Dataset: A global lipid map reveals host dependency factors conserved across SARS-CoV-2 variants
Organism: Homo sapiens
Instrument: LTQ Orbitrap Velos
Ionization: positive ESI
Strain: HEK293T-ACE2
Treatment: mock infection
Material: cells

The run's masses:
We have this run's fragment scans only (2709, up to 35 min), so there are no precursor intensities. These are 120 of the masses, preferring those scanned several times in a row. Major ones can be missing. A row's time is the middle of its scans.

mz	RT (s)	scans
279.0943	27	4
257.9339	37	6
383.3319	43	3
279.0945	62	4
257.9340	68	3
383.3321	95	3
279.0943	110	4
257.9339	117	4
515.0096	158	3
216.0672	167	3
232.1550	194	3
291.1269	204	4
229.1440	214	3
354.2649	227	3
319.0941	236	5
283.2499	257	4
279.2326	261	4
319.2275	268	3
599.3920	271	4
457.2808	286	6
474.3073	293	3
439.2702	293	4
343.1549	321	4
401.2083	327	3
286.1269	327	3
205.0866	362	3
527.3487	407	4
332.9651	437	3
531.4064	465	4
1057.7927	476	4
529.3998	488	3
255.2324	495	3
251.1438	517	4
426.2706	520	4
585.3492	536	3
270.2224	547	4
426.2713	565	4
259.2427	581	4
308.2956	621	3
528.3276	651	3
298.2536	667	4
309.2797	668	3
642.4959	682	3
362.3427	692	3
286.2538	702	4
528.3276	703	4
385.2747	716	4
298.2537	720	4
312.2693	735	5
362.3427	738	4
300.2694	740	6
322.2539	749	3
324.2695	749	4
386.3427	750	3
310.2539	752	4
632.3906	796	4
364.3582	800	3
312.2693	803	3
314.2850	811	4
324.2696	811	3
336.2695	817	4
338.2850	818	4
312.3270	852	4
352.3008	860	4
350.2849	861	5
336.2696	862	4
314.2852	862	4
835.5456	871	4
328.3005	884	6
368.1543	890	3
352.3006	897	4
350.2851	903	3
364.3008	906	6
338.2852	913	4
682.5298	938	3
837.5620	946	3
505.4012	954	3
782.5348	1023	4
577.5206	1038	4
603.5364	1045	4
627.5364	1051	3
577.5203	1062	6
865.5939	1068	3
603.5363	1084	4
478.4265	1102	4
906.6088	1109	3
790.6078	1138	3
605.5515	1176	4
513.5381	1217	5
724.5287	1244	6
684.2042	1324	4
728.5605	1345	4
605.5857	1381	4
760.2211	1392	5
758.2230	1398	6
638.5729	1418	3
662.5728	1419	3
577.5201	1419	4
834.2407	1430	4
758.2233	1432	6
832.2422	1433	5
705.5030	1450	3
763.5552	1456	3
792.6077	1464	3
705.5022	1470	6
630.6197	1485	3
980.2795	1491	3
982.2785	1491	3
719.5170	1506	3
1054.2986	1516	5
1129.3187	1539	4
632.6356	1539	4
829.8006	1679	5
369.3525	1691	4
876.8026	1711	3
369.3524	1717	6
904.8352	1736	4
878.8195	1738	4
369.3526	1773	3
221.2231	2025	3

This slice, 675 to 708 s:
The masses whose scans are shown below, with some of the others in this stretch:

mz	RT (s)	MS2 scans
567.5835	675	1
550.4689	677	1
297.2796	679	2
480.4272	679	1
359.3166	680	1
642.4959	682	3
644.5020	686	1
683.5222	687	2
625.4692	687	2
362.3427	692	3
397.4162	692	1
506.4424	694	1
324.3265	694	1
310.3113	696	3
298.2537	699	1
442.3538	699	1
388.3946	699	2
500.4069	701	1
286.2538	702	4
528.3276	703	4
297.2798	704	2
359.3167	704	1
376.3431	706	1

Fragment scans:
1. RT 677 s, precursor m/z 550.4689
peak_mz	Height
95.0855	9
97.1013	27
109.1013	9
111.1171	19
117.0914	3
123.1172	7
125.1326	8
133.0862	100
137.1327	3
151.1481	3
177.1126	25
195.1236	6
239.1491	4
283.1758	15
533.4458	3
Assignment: Ion C30H64NO7+, likely [M+NH4]+ of C30H60O7; structure open. Estimated probability 0.98. Class: Organooxygen compounds.
Candidates for C30H60O7 [M+NH4]+, with the chance of each: CCCCCCCCC=CCCCCCCCCOCCOCCOCCOCCOCCOCCO 0.48; not listed 0.52

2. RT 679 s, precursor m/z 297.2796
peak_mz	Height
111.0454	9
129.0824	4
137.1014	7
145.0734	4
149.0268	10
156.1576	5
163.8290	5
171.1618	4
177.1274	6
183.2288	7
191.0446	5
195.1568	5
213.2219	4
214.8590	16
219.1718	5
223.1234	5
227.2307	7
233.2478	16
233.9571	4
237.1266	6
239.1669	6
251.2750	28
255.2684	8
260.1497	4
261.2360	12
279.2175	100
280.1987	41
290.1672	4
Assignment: Neutral losses: CH2O2 to 251.2750. Fragment formulas: 255.2684 C17H35O+, 251.2750 C18H35+. Ion formula probably C19H37O2+. Some main peaks are unassigned, so the spectrum may be mixed.

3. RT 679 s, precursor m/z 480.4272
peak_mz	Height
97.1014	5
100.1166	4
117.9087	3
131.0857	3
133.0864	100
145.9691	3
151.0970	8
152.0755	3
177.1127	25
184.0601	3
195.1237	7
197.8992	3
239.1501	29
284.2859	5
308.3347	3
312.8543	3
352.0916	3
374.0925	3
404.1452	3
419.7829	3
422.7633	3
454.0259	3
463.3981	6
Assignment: Tentatively 2-[2-[2-[2-(2-hexadecoxyethoxy)ethoxy]ethoxy]ethoxy]ethanol, CCCCCCCCCCCCCCCCOCCOCCOCCOCCOCCO or a related isomer (C26H54O6, [M+NH4]+). Estimated probability 0.51. Class: Organooxygen compounds.

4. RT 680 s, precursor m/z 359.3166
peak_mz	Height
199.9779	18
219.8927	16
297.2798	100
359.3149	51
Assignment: Composition C21H43O4+; not identified further. Estimated probability 0.95.
Candidates for C21H42O4 [M+H]+, with the chance of each: 2-(2-hydroxyethoxy)ethyl heptadecanoate, CCCCCCCCCCCCCCCCC(=O)OCCOCCO 0.18; not listed 0.82

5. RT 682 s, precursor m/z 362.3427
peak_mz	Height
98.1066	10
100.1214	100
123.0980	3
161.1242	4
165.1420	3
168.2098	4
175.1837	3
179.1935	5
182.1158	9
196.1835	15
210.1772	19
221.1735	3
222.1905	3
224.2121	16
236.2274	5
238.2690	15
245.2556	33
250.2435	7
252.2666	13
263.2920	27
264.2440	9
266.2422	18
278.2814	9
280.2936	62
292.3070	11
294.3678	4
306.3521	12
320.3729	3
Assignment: Ion formula probably C24H44NO+. Some main peaks are unassigned, so the spectrum may be mixed.

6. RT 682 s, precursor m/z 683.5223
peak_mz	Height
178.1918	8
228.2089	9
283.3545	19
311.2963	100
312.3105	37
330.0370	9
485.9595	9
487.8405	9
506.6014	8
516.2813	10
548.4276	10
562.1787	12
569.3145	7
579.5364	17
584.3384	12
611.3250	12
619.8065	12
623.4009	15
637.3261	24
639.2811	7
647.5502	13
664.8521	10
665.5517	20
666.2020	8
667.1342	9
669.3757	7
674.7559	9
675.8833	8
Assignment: Composition C38H71N2O8+; not identified further. Another ion of the same compound would help confirm this.

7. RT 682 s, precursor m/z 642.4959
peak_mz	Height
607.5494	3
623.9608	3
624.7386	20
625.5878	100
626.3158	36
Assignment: Composition C36H68NO8+; not identified further. This scan alone may not settle the call. Some main peaks are unassigned, so the spectrum may be mixed.

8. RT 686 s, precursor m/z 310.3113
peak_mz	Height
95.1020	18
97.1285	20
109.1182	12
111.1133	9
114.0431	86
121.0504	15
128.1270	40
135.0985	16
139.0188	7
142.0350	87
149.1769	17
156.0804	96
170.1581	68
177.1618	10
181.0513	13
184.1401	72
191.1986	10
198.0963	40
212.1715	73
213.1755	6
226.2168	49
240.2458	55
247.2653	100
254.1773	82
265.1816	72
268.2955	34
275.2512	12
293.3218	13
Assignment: Ion formula probably C20H40NO+. Some main peaks are unassigned, so the spectrum may be mixed.

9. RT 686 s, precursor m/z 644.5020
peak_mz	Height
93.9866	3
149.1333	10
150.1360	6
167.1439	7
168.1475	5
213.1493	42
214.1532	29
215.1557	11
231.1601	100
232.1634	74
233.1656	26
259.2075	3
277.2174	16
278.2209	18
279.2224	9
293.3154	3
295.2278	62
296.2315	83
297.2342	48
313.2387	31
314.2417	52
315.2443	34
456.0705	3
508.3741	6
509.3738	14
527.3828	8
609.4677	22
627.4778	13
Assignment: Neutral losses: NH3 to 627.4778. Ion formula probably C36H68NO8+. The selected precursor is its M+2 isotope peak.

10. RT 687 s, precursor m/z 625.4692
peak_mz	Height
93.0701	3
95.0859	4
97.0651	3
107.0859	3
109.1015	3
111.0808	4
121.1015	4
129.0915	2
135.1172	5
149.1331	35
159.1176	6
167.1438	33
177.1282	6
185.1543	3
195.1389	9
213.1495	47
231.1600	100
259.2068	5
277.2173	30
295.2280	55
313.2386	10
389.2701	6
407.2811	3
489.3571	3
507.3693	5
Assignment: Ion formula probably C36H65O8+. Estimated probability 0.70.

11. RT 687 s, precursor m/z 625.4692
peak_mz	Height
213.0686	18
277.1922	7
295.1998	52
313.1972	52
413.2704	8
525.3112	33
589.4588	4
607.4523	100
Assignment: Composition C36H65O8+; not identified further. Another ion of the same compound would help confirm this.

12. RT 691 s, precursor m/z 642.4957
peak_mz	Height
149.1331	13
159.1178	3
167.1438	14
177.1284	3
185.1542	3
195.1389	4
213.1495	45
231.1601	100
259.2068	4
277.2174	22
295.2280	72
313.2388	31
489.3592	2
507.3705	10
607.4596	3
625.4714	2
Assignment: Fragments: 295.2280 C18H31O3+, 231.1601 C12H23O4+. Ion C36H68NO8+, likely [M+NH4]+ of C36H64O8; structure open. Estimated probability 0.93.

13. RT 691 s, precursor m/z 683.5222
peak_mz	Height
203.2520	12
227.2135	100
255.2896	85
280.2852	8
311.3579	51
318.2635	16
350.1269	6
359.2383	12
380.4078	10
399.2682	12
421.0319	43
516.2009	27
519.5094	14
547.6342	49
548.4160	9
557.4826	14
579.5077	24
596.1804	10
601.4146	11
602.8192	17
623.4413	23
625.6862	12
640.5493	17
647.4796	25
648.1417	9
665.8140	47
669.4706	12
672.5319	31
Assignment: Composition C38H71N2O8+; not identified further. Another ion of the same compound would help confirm this.

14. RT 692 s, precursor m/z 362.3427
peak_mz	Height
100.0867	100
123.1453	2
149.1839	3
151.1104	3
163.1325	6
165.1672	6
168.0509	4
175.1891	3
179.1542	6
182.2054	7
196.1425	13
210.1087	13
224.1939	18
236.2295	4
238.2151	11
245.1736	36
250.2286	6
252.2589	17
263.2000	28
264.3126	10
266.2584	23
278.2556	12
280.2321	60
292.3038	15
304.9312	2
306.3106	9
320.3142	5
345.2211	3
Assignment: Ion formula probably C24H44NO+. This scan alone may not settle the call. Some main peaks are unassigned, so the spectrum may be mixed.

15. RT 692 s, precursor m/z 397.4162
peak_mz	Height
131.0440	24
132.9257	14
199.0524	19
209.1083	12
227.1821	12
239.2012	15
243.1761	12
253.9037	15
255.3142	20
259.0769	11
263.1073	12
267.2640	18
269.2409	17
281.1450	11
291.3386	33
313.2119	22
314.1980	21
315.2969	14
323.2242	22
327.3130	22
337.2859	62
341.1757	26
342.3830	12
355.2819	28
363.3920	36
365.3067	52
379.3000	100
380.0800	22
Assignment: Ion formula probably C25H53N2O+. This scan alone may not settle the call. Some main peaks are unassigned, so the spectrum may be mixed.

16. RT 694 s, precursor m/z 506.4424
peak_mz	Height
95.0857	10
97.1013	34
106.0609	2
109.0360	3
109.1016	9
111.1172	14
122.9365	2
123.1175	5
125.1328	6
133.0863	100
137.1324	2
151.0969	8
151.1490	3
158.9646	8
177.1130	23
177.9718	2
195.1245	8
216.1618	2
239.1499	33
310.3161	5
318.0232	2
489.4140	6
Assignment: Tentatively CCCCCCCCC=CCCCCCCCCOCCOCCOCCOCCOCCO or a related isomer (C28H56O6, [M+NH4]+). Estimated probability 0.66. Class: Organooxygen compounds.

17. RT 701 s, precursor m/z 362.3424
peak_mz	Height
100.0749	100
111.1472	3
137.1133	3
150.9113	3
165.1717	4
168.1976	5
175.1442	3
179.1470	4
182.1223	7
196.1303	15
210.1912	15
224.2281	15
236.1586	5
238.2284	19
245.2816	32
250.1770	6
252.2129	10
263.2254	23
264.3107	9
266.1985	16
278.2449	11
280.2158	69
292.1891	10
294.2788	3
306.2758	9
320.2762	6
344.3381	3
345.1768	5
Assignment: Ion formula probably C24H44NO+. This scan alone may not settle the call.

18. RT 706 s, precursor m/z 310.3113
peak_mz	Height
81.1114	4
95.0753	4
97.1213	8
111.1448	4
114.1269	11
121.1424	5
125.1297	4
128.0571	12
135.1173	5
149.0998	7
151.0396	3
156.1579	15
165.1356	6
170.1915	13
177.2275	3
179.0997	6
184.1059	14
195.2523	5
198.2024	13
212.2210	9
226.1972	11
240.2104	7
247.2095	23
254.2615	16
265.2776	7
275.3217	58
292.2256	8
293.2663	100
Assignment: Ion formula probably C20H40NO+. This scan alone may not settle the call. Some main peaks are unassigned, so the spectrum may be mixed.

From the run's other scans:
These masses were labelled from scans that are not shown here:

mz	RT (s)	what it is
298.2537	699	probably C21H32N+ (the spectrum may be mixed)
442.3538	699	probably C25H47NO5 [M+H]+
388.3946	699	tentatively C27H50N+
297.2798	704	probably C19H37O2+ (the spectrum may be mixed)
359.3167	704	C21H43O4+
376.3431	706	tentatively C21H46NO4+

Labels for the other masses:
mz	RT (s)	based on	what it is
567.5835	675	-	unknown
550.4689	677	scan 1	probably C30H60O7 [M+NH4]+
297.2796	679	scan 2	tentatively C19H37O2+ (the spectrum may be mixed)
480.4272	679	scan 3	tentatively 2-[2-[2-[2-(2-hexadecoxyethoxy)ethoxy]ethoxy]ethoxy]ethanol or an isomer, C26H54O6 [M+NH4]+, usually a lab contaminant
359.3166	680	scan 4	C21H43O4+
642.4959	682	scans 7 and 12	probably C36H64O8 [M+NH4]+
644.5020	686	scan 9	perhaps an isotope peak of C36H68NO8+
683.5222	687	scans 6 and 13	probably C38H71N2O8+
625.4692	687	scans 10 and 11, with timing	probably [M+H]+ of the molecule that gives 642.4959 (C36H64O8)
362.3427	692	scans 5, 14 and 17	tentatively C24H44NO+ (the spectrum may be mixed)
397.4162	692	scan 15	tentatively C25H53N2O+ (the spectrum may be mixed)
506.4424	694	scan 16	tentatively CCCCCCCCC=CCCCCCCCCOCCOCCOCCOCCOCCO or an isomer, C28H56O6 [M+NH4]+, usually a lab contaminant
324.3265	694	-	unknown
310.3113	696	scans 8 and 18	tentatively C20H40NO+ (the spectrum may be mixed)
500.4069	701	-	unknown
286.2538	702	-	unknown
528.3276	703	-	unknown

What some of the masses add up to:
- At 682 s, 2 masses probably come from one molecule, C36H64O8: 642.4959 [M+NH4]+ and 625.4692 [M+H]+.